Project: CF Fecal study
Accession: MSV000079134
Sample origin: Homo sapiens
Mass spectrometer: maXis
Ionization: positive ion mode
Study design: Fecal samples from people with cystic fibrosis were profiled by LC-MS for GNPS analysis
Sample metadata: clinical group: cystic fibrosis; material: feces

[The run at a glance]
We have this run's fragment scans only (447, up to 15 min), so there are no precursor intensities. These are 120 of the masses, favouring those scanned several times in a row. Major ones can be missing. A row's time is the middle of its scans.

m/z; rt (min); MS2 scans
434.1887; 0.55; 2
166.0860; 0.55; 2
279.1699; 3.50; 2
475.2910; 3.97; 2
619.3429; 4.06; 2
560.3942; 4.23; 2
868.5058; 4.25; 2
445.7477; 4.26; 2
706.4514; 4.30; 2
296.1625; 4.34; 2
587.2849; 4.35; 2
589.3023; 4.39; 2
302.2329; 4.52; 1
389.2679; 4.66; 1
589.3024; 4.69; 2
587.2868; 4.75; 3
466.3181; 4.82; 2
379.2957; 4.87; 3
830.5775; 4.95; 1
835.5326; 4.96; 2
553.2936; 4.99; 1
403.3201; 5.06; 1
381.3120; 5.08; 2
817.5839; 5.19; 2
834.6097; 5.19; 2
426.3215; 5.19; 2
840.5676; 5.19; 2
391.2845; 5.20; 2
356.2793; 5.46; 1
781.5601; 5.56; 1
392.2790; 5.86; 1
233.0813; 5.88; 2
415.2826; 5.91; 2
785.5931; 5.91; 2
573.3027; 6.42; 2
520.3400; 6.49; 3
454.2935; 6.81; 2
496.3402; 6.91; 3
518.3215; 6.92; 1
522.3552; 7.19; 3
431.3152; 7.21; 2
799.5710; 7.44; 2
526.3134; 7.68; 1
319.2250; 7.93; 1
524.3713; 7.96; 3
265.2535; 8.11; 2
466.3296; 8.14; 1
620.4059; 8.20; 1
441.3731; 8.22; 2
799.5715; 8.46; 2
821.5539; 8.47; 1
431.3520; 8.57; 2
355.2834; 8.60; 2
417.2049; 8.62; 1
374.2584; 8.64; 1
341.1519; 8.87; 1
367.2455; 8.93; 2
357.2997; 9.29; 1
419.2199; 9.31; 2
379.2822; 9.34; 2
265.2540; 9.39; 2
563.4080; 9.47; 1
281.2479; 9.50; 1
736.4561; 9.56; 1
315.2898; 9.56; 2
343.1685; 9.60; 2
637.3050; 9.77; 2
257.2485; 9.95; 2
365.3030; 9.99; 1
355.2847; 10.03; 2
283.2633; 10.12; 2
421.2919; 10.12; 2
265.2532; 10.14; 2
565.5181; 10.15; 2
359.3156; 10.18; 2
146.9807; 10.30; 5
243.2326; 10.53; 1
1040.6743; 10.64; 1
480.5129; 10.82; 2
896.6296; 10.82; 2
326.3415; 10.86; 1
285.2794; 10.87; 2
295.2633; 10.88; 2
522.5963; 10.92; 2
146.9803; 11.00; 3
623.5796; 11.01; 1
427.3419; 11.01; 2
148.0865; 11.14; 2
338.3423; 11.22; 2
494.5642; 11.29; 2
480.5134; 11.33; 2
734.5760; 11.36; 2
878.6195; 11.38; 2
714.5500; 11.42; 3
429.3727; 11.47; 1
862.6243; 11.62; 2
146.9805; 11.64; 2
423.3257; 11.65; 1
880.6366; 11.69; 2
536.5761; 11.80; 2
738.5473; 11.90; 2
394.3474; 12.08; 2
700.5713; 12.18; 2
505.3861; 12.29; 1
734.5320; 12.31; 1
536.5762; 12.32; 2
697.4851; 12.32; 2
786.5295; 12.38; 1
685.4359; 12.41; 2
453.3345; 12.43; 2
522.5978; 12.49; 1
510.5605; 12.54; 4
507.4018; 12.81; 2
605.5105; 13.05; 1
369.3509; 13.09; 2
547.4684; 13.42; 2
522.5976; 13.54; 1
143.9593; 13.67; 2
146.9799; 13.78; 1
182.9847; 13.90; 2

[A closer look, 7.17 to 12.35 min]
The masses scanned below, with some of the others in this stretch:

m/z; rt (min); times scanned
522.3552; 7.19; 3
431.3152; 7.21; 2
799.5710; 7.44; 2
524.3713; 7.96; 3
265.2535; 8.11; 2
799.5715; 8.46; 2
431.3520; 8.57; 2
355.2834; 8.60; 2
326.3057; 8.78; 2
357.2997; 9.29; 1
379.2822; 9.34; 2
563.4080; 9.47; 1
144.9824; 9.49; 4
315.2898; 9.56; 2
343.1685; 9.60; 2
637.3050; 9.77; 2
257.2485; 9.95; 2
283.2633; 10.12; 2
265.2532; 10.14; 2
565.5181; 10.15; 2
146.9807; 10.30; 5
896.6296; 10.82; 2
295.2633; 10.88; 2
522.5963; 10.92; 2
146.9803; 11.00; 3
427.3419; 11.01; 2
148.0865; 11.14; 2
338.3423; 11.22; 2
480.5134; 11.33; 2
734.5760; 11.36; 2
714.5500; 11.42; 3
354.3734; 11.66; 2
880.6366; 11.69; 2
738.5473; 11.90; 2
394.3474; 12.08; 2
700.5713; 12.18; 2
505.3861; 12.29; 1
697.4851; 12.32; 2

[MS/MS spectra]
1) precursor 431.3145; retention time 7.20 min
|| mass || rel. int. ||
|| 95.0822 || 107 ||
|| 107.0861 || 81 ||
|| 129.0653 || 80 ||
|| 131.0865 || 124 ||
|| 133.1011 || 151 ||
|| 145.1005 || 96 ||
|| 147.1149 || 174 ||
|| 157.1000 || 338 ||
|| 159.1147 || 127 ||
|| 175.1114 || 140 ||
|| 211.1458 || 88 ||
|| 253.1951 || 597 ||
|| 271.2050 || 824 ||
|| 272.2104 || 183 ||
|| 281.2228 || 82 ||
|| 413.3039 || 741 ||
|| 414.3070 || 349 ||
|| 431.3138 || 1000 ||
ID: Likely formula C27H42O4 ([M+H]+, ion C27H43O4+). This scan alone may not settle the call.
Peak formulas, by exact mass: 107.0861 C8H11+; 133.1011 C10H13+; 145.1005 C11H13+; 175.1114 C12H15O+; 253.1951 C19H25+; 271.2050 C19H27O+; 413.3039 C27H41O3+ (H2O lost); 431.3138 precursor

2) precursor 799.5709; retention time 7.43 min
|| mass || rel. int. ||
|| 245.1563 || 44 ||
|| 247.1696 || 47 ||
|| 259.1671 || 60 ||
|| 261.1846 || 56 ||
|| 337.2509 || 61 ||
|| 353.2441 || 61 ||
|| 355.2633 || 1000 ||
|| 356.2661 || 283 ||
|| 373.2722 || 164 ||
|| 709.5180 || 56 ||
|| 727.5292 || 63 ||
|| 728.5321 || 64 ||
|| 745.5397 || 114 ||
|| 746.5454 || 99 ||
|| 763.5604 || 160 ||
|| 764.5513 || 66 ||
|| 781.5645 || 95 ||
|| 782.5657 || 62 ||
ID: [M+H]+ of C48H78O9; a weak lead is CC(CCC(=O)OC1CCC2(C)C(C1)CC(O)C1C2CC(O)C2(C)C(C(C)CCC(=O)O)CCC12)C1CCC2C3C(O)CC4CC(O)CCC4(C)C3CC(O)C12C or something close to it.
Structure candidates for C48H78O9 [M+H]+, most likely first: CC(CCC(=O)OC1CCC2(C)C(C1)CC(O)C1C2CC(O)C2(C)C(C(C)CCC(=O)O)CCC12)C1CCC2C3C(O)CC4CC(O)CCC4(C)C3CC(O)C12C: 0.30; CC(CCC(=O)OC(=O)CCC(C)C1CCC2C3C(O)CC4CC(O)CCC4(C)C3CC(O)C12C)C1CCC2C3C(O)CC4CC(O)CCC4(C)C3CC(O)C12C: 0.07; not listed: 0.63
Peak formulas, by exact mass: 247.1696 C16H23O2+; 261.1846 C17H25O2+; 337.2509 C24H33O+; 355.2633 C24H35O2+; 373.2722 C24H37O3+; 709.5180 C48H69O4+; 727.5292 C48H71O5+; 745.5397 C48H73O6+ (3 H2O lost); 781.5645 C48H77O8+ (H2O lost)

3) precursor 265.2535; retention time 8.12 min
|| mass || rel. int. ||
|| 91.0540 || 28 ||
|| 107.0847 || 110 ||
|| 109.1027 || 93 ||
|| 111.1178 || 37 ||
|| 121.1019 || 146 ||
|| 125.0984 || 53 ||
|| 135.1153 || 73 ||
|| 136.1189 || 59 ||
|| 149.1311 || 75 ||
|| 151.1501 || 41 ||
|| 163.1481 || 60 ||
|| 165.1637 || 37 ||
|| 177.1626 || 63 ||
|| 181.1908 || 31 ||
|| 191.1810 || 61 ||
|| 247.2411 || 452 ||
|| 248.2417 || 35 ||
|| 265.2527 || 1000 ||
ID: The ion is C18H33O+. This scan alone may not settle the call.
Peak formulas, by exact mass: 91.0540 C7H7+; 107.0847 C8H11+; 121.1019 C9H13+; 163.1481 C12H19+; 165.1637 C12H21+; 247.2411 C18H31+ (H2O lost); 265.2527 precursor

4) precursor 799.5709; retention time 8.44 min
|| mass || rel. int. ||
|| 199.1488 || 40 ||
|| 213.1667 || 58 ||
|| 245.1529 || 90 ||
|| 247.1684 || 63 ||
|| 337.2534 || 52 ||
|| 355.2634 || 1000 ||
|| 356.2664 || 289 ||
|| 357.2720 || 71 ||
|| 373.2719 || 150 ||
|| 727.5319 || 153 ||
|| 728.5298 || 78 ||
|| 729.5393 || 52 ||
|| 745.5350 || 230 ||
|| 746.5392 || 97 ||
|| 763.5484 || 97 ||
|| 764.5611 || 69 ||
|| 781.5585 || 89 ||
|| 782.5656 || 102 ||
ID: [M+H]+ of C48H78O9; a weak lead is CC(CCC(=O)OC1CCC2(C)C(C1)CC(O)C1C2CC(O)C2(C)C(C(C)CCC(=O)O)CCC12)C1CCC2C3C(O)CC4CC(O)CCC4(C)C3CC(O)C12C or something close to it.
Structure candidates for C48H78O9 [M+H]+, most likely first: CC(CCC(=O)OC1CCC2(C)C(C1)CC(O)C1C2CC(O)C2(C)C(C(C)CCC(=O)O)CCC12)C1CCC2C3C(O)CC4CC(O)CCC4(C)C3CC(O)C12C: 0.35; CC(CCC(=O)OC(=O)CCC(C)C1CCC2C3C(O)CC4CC(O)CCC4(C)C3CC(O)C12C)C1CCC2C3C(O)CC4CC(O)CCC4(C)C3CC(O)C12C: 0.07; not listed: 0.58
Peak formulas, by exact mass: 245.1529 C16H21O2+; 247.1684 C16H23O2+; 337.2534 C24H33O+; 355.2634 C24H35O2+; 373.2719 C24H37O3+; 727.5319 C48H71O5+; 763.5484 C48H75O7+ (2 H2O lost); 781.5585 C48H77O8+ (H2O lost); 782.5656 C48H78O8+•

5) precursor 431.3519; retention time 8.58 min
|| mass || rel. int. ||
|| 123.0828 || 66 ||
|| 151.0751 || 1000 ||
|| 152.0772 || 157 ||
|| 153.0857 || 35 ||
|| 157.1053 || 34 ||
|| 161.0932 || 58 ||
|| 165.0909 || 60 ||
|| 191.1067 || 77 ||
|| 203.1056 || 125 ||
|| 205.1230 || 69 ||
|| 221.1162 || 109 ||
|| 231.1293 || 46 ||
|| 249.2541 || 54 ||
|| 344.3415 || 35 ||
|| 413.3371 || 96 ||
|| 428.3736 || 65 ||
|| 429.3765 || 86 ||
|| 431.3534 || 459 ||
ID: Ion formula probably C28H47O3+. This scan alone may not settle the call.
Peak formulas, by exact mass: 151.0751 C9H11O2+; 165.0909 C10H13O2+; 191.1067 C12H15O2+; 203.1056 C13H15O2+; 205.1230 C13H17O2+; 221.1162 C13H17O3+; 431.3534 precursor

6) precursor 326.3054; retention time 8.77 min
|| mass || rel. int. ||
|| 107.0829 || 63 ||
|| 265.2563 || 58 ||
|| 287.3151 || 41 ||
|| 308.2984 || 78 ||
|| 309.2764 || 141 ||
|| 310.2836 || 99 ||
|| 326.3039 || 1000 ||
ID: The ion is C20H40NO2+.

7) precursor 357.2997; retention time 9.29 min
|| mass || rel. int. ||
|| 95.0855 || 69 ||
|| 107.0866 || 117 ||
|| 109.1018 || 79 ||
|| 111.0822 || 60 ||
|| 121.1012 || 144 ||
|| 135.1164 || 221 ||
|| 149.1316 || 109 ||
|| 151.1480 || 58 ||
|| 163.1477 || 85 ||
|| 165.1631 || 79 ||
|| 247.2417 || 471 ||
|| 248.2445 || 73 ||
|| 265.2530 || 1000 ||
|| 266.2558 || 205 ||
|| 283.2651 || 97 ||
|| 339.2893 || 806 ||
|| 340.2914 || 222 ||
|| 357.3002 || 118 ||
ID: Tentative: MG 18:1 (C21H40O4, [M+H]+). Double-bond position and branching are not determined. Compound class: monoacylglycerol.
Peak formulas, by exact mass: 95.0855 C7H11+; 109.1018 C8H13+; 121.1012 C9H13+; 135.1164 C10H15+; 149.1316 C11H17+; 151.1480 C11H19+; 163.1477 C12H19+; 165.1631 C12H21+; 247.2417 C18H31+; 265.2530 C18H33O+ (C3H8O3 lost); 339.2893 C21H39O3+ (H2O lost); 357.3002 precursor

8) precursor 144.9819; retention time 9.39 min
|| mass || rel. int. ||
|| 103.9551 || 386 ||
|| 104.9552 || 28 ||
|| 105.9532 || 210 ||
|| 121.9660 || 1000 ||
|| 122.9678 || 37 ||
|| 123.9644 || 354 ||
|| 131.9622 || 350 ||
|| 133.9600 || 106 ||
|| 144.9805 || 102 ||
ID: Reads as inorganic or metal-containing ion.

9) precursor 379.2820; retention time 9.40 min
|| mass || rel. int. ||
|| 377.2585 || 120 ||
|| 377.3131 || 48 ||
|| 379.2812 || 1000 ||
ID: Appears at about the same time as scan 7, and together they fit one molecule, C21H40O4, as [M+H]+ there and [M+Na]+ here. That would make the ion C21H40NaO4+.

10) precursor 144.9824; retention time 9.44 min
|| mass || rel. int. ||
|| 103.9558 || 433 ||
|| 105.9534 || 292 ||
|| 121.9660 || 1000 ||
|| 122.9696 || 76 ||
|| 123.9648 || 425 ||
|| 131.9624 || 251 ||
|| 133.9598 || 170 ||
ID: Reads as inorganic or metal-containing ion.

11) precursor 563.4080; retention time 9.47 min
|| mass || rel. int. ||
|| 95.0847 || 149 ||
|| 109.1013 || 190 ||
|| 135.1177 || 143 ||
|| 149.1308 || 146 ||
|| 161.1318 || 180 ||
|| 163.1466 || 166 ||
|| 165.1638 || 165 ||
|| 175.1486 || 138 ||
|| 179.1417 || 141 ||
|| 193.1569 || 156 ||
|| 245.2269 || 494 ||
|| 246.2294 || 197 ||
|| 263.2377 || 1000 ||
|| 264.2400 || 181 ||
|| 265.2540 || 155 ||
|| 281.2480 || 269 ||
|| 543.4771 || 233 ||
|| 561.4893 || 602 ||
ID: Low-mass fragments fit 165.1638 C12H21+, 161.1318 C12H17+, 109.1013 C8H13+, 95.0847 C7H11+. No confident formula. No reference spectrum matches.

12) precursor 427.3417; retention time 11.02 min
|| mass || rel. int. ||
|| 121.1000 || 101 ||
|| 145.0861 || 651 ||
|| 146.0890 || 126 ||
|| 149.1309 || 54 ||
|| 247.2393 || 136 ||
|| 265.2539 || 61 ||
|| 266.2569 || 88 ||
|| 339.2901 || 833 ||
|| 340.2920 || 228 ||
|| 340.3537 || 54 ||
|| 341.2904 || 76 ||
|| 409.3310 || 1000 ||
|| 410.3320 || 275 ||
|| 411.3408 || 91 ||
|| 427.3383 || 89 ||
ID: Ion formula probably C25H47O5+. Another ion of the same compound would help confirm this.
Peak formulas, by exact mass: 145.0861 C7H13O3+; 339.2901 C21H39O3+ (C4H8O2 lost); 409.3310 C25H45O4+ (H2O lost); 427.3383 precursor

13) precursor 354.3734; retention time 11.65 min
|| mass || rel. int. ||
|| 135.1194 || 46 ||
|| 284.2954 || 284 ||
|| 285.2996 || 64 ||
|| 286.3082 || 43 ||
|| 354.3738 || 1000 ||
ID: [M+H]+ of C23H47NO; probably amylamine-C18:0, CCCCCCCCCCCCCCCCCC(=O)NCCCCC or a near isomer.
Structure candidates for C23H47NO [M+H]+, most likely first: amylamine-C18:0, CCCCCCCCCCCCCCCCCC(=O)NCCCCC: 0.21; N-pentan-3-yloctadecanamide, CCCCCCCCCCCCCCCCCC(=O)NC(CC)CC: 0.07; N-(3-methylbutyl)octadecanamide, CCCCCCCCCCCCCCCCCC(=O)NCCC(C)C: 0.05; not listed: 0.67
Peak formulas, by exact mass: 284.2954 C18H38NO+ (C5H10 lost); 354.3738 precursor

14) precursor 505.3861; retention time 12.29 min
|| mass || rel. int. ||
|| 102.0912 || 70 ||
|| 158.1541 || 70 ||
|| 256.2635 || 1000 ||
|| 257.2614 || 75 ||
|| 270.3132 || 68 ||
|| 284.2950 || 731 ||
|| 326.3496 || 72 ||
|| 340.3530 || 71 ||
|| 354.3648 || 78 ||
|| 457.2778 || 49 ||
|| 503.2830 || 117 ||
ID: Low-mass fragments fit 158.1541 C9H20NO+, 102.0912 C5H12NO+. No confident formula. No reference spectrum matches.

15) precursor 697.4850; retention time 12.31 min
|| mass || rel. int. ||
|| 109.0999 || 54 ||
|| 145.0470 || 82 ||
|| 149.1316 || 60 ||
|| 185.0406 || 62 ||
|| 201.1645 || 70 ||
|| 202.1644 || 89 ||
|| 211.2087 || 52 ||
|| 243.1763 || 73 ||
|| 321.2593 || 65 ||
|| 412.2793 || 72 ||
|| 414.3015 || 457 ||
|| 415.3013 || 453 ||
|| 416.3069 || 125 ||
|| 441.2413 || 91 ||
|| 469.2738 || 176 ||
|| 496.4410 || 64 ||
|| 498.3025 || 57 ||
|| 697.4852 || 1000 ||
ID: Low-mass fragments fit 149.1316 C11H17+. No confident formula. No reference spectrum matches.

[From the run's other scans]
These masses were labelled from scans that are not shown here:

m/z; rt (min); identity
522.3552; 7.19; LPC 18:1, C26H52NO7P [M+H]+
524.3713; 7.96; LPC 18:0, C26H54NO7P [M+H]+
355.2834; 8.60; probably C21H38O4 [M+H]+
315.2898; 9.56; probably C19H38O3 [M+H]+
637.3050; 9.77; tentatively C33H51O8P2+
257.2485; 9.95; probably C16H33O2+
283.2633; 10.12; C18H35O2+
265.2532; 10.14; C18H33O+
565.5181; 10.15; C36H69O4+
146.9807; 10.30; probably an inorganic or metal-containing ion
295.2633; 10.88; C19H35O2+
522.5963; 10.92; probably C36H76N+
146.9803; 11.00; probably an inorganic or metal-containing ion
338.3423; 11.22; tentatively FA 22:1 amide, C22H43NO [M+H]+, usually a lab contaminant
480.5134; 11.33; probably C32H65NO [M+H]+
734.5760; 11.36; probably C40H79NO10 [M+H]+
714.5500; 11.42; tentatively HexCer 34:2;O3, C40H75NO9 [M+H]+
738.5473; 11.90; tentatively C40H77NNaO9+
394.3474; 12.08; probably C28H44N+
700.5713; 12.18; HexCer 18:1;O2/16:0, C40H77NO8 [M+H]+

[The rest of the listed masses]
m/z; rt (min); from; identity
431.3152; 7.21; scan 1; probably C27H42O4 [M+H]+
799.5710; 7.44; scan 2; tentatively CC(CCC(=O)OC1CCC2(C)C(C1)CC(O)C1C2CC(O)C2(C)C(C(C)CCC(=O)O)CCC12)C1CCC2C3C(O)CC4CC(O)CCC4(C)C3CC(O)C12C or an isomer, C48H78O9 [M+H]+
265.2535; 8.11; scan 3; probably C18H33O+
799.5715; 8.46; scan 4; tentatively CC(CCC(=O)OC1CCC2(C)C(C1)CC(O)C1C2CC(O)C2(C)C(C(C)CCC(=O)O)CCC12)C1CCC2C3C(O)CC4CC(O)CCC4(C)C3CC(O)C12C or an isomer, C48H78O9 [M+H]+
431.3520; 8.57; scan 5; tentatively C28H47O3+
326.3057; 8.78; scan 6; probably C20H40NO2+
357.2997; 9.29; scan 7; tentatively MG 18:1 or an isomer, C21H40O4 [M+H]+
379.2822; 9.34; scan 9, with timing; probably [M+Na]+ of the molecule that gives 357.2997 (tentatively MG 18:1 or an isomer)
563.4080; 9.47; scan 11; not assigned
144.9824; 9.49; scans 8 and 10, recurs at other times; probably an inorganic or metal-containing ion (perhaps background, or a peak's tail)
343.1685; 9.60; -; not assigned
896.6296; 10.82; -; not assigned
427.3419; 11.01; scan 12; tentatively C25H47O5+
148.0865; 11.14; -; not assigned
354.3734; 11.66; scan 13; likely amylamine-C18:0 or an isomer, C23H47NO [M+H]+
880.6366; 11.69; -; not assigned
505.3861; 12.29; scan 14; not assigned
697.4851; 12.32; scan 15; not assigned

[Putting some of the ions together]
- At 9.29 min, 2 masses probably come from one molecule, tentatively MG 18:1 or an isomer (C21H40O4): 357.2997 [M+H]+ and 379.2822 [M+Na]+.